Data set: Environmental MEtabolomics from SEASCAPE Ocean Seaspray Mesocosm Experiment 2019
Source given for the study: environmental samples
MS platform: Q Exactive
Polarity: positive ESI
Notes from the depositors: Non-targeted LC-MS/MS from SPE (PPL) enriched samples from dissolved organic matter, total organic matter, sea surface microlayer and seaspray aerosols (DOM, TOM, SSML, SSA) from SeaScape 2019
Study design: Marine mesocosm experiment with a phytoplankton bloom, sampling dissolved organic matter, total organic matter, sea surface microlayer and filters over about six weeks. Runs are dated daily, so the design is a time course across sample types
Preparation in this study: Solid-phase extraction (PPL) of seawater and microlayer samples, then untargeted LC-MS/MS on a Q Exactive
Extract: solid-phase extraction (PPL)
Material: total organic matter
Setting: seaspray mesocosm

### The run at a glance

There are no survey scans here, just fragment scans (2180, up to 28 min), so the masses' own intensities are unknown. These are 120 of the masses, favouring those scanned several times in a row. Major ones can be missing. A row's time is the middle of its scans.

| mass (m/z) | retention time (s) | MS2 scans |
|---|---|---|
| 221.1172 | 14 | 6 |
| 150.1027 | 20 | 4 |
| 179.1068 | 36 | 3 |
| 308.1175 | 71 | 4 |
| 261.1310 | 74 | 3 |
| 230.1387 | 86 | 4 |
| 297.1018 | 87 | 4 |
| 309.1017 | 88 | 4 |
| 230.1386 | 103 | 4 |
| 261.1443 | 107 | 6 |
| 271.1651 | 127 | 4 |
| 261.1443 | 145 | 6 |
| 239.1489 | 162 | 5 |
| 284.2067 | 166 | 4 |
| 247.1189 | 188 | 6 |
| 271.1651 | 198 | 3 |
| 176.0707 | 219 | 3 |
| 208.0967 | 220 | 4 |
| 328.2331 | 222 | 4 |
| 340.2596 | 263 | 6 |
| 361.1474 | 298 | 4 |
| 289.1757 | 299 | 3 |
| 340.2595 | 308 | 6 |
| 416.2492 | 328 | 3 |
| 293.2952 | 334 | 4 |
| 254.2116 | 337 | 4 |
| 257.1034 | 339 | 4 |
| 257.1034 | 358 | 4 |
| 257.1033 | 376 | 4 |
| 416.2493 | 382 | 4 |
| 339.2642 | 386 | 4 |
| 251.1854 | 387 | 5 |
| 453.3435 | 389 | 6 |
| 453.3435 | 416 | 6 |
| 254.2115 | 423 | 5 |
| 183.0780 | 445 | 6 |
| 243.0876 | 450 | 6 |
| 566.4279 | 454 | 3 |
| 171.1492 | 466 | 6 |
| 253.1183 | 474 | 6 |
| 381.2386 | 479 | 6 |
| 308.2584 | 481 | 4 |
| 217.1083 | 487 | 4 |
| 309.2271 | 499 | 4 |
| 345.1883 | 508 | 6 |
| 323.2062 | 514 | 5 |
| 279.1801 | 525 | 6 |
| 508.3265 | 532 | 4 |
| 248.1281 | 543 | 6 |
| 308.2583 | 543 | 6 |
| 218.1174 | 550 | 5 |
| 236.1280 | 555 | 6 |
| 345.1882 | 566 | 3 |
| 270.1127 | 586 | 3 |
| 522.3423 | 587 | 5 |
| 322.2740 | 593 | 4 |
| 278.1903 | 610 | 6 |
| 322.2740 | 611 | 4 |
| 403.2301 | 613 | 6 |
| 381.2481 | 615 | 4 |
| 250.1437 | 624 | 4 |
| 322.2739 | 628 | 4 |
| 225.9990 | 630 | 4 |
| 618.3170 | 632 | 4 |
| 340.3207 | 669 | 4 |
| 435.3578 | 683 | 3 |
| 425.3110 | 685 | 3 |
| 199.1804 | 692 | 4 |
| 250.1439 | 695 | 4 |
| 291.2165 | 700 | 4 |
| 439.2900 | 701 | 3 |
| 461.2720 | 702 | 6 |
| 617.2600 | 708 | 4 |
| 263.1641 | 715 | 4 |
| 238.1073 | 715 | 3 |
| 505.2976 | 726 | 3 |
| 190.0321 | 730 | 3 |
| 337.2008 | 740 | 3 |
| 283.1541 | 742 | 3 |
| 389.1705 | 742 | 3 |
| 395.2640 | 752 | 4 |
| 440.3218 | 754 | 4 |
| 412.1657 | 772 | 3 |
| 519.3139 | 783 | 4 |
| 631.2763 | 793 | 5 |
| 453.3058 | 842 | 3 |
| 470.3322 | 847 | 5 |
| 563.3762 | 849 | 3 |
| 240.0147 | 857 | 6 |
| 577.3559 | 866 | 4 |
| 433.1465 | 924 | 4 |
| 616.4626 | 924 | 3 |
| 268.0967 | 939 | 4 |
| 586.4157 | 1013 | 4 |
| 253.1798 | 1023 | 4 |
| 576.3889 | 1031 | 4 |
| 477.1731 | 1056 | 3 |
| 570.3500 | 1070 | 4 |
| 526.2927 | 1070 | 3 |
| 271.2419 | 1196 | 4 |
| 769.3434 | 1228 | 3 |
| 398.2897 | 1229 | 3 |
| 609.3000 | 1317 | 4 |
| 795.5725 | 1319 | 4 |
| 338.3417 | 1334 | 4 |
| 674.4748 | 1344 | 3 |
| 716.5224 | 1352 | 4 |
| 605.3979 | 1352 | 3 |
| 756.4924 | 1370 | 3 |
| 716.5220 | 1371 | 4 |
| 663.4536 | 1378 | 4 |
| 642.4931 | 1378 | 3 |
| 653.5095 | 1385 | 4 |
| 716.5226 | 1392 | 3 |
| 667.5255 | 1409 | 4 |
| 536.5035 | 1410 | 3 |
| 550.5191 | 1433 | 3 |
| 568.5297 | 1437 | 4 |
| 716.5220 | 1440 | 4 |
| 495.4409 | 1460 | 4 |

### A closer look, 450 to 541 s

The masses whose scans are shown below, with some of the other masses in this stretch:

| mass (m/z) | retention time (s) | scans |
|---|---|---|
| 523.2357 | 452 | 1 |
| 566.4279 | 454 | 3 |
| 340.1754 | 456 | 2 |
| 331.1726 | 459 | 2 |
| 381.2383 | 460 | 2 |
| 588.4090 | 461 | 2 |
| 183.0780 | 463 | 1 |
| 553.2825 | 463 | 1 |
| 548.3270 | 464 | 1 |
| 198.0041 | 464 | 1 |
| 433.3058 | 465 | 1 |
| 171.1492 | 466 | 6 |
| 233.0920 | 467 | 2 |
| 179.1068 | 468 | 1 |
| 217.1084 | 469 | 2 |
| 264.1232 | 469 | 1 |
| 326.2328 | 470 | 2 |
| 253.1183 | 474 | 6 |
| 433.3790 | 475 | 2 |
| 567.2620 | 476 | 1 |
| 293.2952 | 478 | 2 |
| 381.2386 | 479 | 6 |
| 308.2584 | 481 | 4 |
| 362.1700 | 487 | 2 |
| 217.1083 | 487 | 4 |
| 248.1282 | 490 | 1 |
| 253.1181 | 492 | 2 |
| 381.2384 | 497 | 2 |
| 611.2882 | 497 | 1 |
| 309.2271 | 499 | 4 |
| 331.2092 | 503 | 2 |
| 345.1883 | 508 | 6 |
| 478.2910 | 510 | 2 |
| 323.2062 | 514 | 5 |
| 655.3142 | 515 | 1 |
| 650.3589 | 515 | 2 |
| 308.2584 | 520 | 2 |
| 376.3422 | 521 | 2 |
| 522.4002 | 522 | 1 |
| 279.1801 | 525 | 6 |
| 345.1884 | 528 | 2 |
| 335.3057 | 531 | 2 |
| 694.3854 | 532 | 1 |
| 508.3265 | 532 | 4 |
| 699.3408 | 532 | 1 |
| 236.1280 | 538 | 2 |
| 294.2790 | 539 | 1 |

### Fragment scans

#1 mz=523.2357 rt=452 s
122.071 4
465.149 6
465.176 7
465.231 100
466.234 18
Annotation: Tentative composition C21H40NaO13+. Estimated probability 0.50.
Chance of each structure for C21H40O13 [M+Na]+: COC(=O)COCCOCCOCCOCCOCCOCCOCCOCCOCC(=O)O 0.46; none of these 0.54

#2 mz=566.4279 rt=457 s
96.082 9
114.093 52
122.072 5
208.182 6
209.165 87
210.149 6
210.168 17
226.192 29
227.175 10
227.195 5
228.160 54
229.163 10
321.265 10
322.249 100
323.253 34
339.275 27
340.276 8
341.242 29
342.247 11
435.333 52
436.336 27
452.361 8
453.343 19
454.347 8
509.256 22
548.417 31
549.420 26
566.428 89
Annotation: Mass differences fit H2O to 548.417. Assigned product ions: 322.249 C18H32N3O2+, 228.160 C12H22NO3+, 209.165 C12H21N2O+. Tentative composition C30H56N5O5+. Estimated probability 0.64.
Chance of each structure for C30H55N5O5 [M+H]+: O=C1CCCCCNC(=O)CCCCCNC(=O)CCCCCNC(=O)CCCCCNC(=O)CCCCCN1 0.11; N#CCCCCCNC(=O)CCCCCNC(=O)CCCCCNC(=O)CCCCCNC(=O)CCCCCO (in silico) 0.07; none of these 0.82

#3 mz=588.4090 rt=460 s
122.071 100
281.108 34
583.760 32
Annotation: Tentatively O=C1CCCCCNC(=O)CCCCCNC(=O)CCCCCNC(=O)CCCCCNC(=O)CCCCCN1 (C30H55N5O5, [M+Na]+). Another ion of the same compound would help confirm this. Estimated probability 0.53.

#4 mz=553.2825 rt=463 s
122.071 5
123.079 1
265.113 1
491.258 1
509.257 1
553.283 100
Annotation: The ion is C23H46NaO13+. Another ion of the same compound would help confirm this.

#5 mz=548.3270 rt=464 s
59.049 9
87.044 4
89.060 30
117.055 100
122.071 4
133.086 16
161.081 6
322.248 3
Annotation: Fragments: 117.055 C5H9O3+, 89.060 C4H9O2+. [M+NH4]+ of C23H46O13, probably COC(=O)COCCOCCOCCOCCOCCOCCOCCOCCOCCOCCO. Estimated probability 0.72. Likely class: Carboxylic acids and derivatives.
Chance of each structure for C23H46O13 [M+NH4]+: COC(=O)COCCOCCOCCOCCOCCOCCOCCOCCOCCOCCO 0.72; O=C(O)CCOCCOCCOCCOCCOCCOCCOCCOCCOCCOCCO 0.04; none of these 0.24

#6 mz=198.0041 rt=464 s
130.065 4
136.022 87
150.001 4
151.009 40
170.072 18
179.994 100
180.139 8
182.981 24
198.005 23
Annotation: Mass differences fit H2O to 179.994. Assigned product ions: 179.994 C8H6NS2+, 150.001 C7H4NOS+, 136.022 C7H6NS+. Ion C8H8NOS2+, likely [M+H]+ of C8H7NOS2; structure open. Estimated probability 0.89. Likely class: Benzothiazoles.
Chance of each structure for C8H7NOS2 [M+H]+: 2-methylsulfinyl-1,3-benzothiazole, CS(=O)c1nc2ccccc2s1 (in silico) 0.21; none of these 0.79

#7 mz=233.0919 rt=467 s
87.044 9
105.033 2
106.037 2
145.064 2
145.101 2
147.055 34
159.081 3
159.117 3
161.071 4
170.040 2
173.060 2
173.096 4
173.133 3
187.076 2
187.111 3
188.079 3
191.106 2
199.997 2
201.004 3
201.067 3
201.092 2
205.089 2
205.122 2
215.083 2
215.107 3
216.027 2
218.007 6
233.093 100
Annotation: Fragments: 201.067 C11H9N2O2+, 161.071 C9H9N2O+, 147.055 C8H7N2O+, 87.044 C4H7O2+. Ion C12H13N2O3+, likely [M+H]+ of C12H12N2O3; structure open. Estimated probability 0.92.
Chance of each structure for C12H12N2O3 [M+H]+: methyl 3-(4-oxoquinazolin-3-yl)propanoate, COC(=O)CCn1cnc2ccccc2c1=O 0.23; none of these 0.77

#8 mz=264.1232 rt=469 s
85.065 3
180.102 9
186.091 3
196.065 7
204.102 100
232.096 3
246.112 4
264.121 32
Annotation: Fragment formulas: 204.102 C12H14NO2+, 180.102 C10H14NO2+. The ion is C14H18NO4+. Estimated probability 1.00.

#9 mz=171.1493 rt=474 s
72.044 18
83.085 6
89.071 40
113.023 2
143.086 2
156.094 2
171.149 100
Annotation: Ion C9H19N2O+, likely [M+H]+ of C9H18N2O; structure open. Estimated probability 0.89.
Chance of each structure for C9H18N2O [M+H]+: 3-Cyclohexyl-1,1-dimethylurea, CN(C)C(=O)NC1CCCCC1 0.28; none of these 0.72

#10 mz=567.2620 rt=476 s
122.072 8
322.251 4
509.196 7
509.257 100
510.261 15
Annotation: Tentatively COC(=O)COCCOCCOCCOCCOCCOCCOCCOCCOCCOCC(=O)O (C23H44O14, [M+Na]+). Estimated probability 0.56. Likely class: Carboxylic acids and derivatives. Another ion of the same compound would help confirm this.

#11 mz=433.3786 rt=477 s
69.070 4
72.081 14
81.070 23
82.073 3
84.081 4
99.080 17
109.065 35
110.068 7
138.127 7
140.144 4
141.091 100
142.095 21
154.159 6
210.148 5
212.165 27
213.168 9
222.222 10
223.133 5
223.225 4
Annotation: Assigned product ions: 212.165 C12H22NO2+, 141.091 C8H13O2+, 109.065 C7H9O+. Tentative composition C27H49N2O2+. Estimated probability 0.73.

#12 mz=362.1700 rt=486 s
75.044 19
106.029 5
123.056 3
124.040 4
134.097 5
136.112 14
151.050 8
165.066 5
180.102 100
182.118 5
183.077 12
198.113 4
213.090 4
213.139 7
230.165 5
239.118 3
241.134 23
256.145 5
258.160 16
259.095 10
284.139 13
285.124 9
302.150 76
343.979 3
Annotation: Fragments: 302.150 C16H20N3O3+, 258.160 C15H20N3O+, 241.134 C15H17N2O+, 180.102 C10H14NO2+, 136.112 C9H14N+, 75.044 C3H7O2+. Tentative composition C18H24N3O5+. Estimated probability 0.64.

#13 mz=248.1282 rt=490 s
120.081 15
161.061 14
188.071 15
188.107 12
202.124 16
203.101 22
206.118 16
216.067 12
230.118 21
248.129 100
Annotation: Mass differences fit H2O to 230.118, C2H2O to 206.118, CH2O2 to 202.124, C2H4O2 to 188.107. Fragments: 230.118 C14H16NO2+, 206.118 C12H16NO2+, 120.081 C8H10N+. The ion is C14H18NO3+. Estimated probability 0.94.
Chance of each structure for C14H17NO3 [M+H]+: 1-(4-acetylphenyl)piperidine-4-carboxylic acid, CC(=O)c1ccc(N2CCC(C(=O)O)CC2)cc1 0.20; N-(1-butyl-3-oxo-1H-2-benzofuran-5-yl)acetamide, CCCCC1OC(=O)c2cc(NC(C)=O)ccc21 0.08; none of these 0.72

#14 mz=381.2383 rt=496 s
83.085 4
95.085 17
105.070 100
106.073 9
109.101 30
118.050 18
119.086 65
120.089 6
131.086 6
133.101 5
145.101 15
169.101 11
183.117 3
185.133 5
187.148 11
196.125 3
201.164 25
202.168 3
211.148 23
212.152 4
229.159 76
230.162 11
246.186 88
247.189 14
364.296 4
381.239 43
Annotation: Ranked ion formulas (unconfirmed): C20H33N2O5+, score 0.65. The first would be C20H32N2O5 as [M+H]+. Assuming C20H33N2O5+: assigned ions: 246.186 C16H24NO+, 229.159 C16H21O+, 119.086 C9H11+, 105.070 C8H9+.

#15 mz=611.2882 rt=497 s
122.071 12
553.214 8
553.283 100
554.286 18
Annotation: Tentatively COC(=O)COCCOCCOCCOCCOCCOCCOCCOCCOCCOCCOCC(=O)O (C25H48O15, [M+Na]+). Estimated probability 0.66. Likely class: Carboxylic acids and derivatives. Another ion of the same compound would help confirm this.

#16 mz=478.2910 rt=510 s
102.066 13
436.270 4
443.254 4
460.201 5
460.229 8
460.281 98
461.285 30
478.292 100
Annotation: Mass differences fit H2O to 460.281. Fragments: 460.281 C25H38N3O5+, 443.254 C25H35N2O5+, 436.270 C24H38NO6+, 102.066 C3H8N3O+. Ion C25H40N3O6+, likely [M+H]+ of C25H39N3O6; structure open. Estimated probability 0.87.

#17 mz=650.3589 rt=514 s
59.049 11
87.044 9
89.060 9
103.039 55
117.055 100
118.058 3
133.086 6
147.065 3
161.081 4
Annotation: [M+NH4]+ of C27H52O16, probably COC(=O)COCCOCCOCCOCCOCCOCCOCCOCCOCCOCCOCCOCC(=O)O. Estimated probability 0.71. Likely class: Carboxylic acids and derivatives.
Chance of each structure for C27H52O16 [M+NH4]+: COC(=O)COCCOCCOCCOCCOCCOCCOCCOCCOCCOCCOCCOCC(=O)O 0.71; none of these 0.29

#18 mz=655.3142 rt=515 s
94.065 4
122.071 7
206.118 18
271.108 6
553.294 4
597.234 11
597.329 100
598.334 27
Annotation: Appears at about the same time as scan 17, and together they fit one molecule, C27H52O16, as [M+NH4]+ there and [M+Na]+ here. So this ion is probably C27H52NaO16+.

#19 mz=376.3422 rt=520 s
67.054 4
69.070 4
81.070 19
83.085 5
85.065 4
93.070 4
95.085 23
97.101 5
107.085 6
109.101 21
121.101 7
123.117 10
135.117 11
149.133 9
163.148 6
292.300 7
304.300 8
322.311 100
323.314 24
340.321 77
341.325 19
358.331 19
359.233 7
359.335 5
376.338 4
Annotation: Peaks explained: 340.321 C21H42NO2+, 322.311 C21H40NO+, 109.101 C8H13+, 95.085 C7H11+. The ion is C21H46NO4+. Estimated probability 1.00.

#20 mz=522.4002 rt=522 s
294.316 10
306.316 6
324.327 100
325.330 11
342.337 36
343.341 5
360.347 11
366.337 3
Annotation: Fragments: 360.347 C21H46NO3+, 342.337 C21H44NO2+, 324.327 C21H42NO+, 294.316 C20H40N+. Ion C27H56NO8+, likely [M+H]+ of C27H55NO8; structure open. Estimated probability 0.96.

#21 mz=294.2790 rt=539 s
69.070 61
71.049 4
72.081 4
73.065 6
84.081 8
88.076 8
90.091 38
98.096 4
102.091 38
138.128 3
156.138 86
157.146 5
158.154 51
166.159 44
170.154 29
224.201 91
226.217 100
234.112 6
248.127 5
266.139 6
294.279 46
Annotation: Fragment formulas: 226.217 C14H28NO+, 224.201 C14H26NO+, 166.159 C11H20N+, 158.154 C9H20NO+, 156.138 C9H18NO+, 69.070 C5H9+. The ion is C19H36NO+. Estimated probability 0.96.

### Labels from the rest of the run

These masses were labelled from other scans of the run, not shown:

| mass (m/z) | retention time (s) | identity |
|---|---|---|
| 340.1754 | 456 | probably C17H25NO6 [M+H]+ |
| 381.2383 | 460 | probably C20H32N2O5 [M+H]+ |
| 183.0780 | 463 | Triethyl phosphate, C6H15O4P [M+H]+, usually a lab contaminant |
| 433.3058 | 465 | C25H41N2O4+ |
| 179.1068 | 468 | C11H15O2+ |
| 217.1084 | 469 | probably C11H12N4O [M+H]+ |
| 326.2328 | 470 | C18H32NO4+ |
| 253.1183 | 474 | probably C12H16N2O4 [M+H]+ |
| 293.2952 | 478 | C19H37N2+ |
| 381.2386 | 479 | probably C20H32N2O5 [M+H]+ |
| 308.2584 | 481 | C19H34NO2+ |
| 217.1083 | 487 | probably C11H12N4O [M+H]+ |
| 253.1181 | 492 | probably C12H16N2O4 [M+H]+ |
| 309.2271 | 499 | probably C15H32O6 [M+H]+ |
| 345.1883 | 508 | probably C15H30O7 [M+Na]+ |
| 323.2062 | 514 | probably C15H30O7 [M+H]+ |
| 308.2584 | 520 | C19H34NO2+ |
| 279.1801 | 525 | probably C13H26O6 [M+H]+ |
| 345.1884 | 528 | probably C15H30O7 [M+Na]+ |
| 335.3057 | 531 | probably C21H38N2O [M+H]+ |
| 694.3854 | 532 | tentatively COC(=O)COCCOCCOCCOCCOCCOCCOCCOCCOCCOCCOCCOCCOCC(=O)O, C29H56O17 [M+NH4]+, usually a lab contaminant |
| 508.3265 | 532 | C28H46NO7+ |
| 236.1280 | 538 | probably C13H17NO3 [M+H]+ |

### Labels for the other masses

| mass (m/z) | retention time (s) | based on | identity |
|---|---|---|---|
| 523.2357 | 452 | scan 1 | tentatively C21H40NaO13+, in a PEG-type series, so probably a contaminant |
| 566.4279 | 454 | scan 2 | tentatively C30H56N5O5+ |
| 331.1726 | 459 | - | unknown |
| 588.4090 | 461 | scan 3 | tentatively O=C1CCCCCNC(=O)CCCCCNC(=O)CCCCCNC(=O)CCCCCNC(=O)CCCCCN1, C30H55N5O5 [M+Na]+, usually a lab contaminant |
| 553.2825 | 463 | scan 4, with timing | probably [M+Na]+ of the molecule that gives 548.3270 (likely COC(=O)COCCOCCOCCOCCOCCOCCOCCOCCOCCOCCO), usually a lab contaminant |
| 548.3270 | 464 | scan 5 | likely COC(=O)COCCOCCOCCOCCOCCOCCOCCOCCOCCOCCO, C23H46O13 [M+NH4]+, usually a lab contaminant |
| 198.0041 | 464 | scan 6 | probably C8H7NOS2 [M+H]+ |
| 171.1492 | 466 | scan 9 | probably C9H18N2O [M+H]+ |
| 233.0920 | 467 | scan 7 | probably C12H12N2O3 [M+H]+ |
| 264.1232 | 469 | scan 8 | C14H18NO4+ |
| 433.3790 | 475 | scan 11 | tentatively C27H49N2O2+ |
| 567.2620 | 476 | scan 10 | tentatively COC(=O)COCCOCCOCCOCCOCCOCCOCCOCCOCCOCC(=O)O, C23H44O14 [M+Na]+, usually a lab contaminant |
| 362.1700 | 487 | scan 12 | tentatively C18H24N3O5+ |
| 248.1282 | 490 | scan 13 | C14H18NO3+ |
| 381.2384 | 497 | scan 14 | unknown |
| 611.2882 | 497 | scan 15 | tentatively COC(=O)COCCOCCOCCOCCOCCOCCOCCOCCOCCOCCOCC(=O)O, C25H48O15 [M+Na]+, usually a lab contaminant |
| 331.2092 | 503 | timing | probably [M+Na]+ of the molecule that gives 309.2271 (C15H32O6) |
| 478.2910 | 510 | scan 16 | probably C25H39N3O6 [M+H]+ |
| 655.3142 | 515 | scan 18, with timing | probably [M+Na]+ of the molecule that gives 650.3589 (C27H52O16), usually a lab contaminant |
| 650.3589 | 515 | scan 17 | likely COC(=O)COCCOCCOCCOCCOCCOCCOCCOCCOCCOCCOCCOCC(=O)O, C27H52O16 [M+NH4]+, usually a lab contaminant |
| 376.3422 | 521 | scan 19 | C21H46NO4+ |
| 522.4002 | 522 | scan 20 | probably C27H55NO8 [M+H]+ |
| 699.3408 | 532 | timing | probably [M+Na]+ of the molecule that gives 694.3854 (C29H56O17), usually a lab contaminant |
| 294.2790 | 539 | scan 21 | C19H36NO+ |

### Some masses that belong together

- At 464 s, 2 masses probably come from one molecule, likely COC(=O)COCCOCCOCCOCCOCCOCCOCCOCCOCCOCCO (C23H46O13), usually a lab contaminant: 548.3270 [M+NH4]+ and 553.2825 [M+Na]+.
- At 499 s, 2 masses probably come from one molecule, C15H32O6: 309.2271 [M+H]+ and 331.2092 [M+Na]+.
- At 515 s, 2 masses probably come from one molecule, likely COC(=O)COCCOCCOCCOCCOCCOCCOCCOCCOCCOCCOCCOCC(=O)O (C27H52O16), usually a lab contaminant: 650.3589 [M+NH4]+ and 655.3142 [M+Na]+.
- At 532 s, 2 masses probably come from one molecule, tentatively COC(=O)COCCOCCOCCOCCOCCOCCOCCOCCOCCOCCOCCOCCOCC(=O)O (C29H56O17), usually a lab contaminant: 694.3854 [M+NH4]+ and 699.3408 [M+Na]+.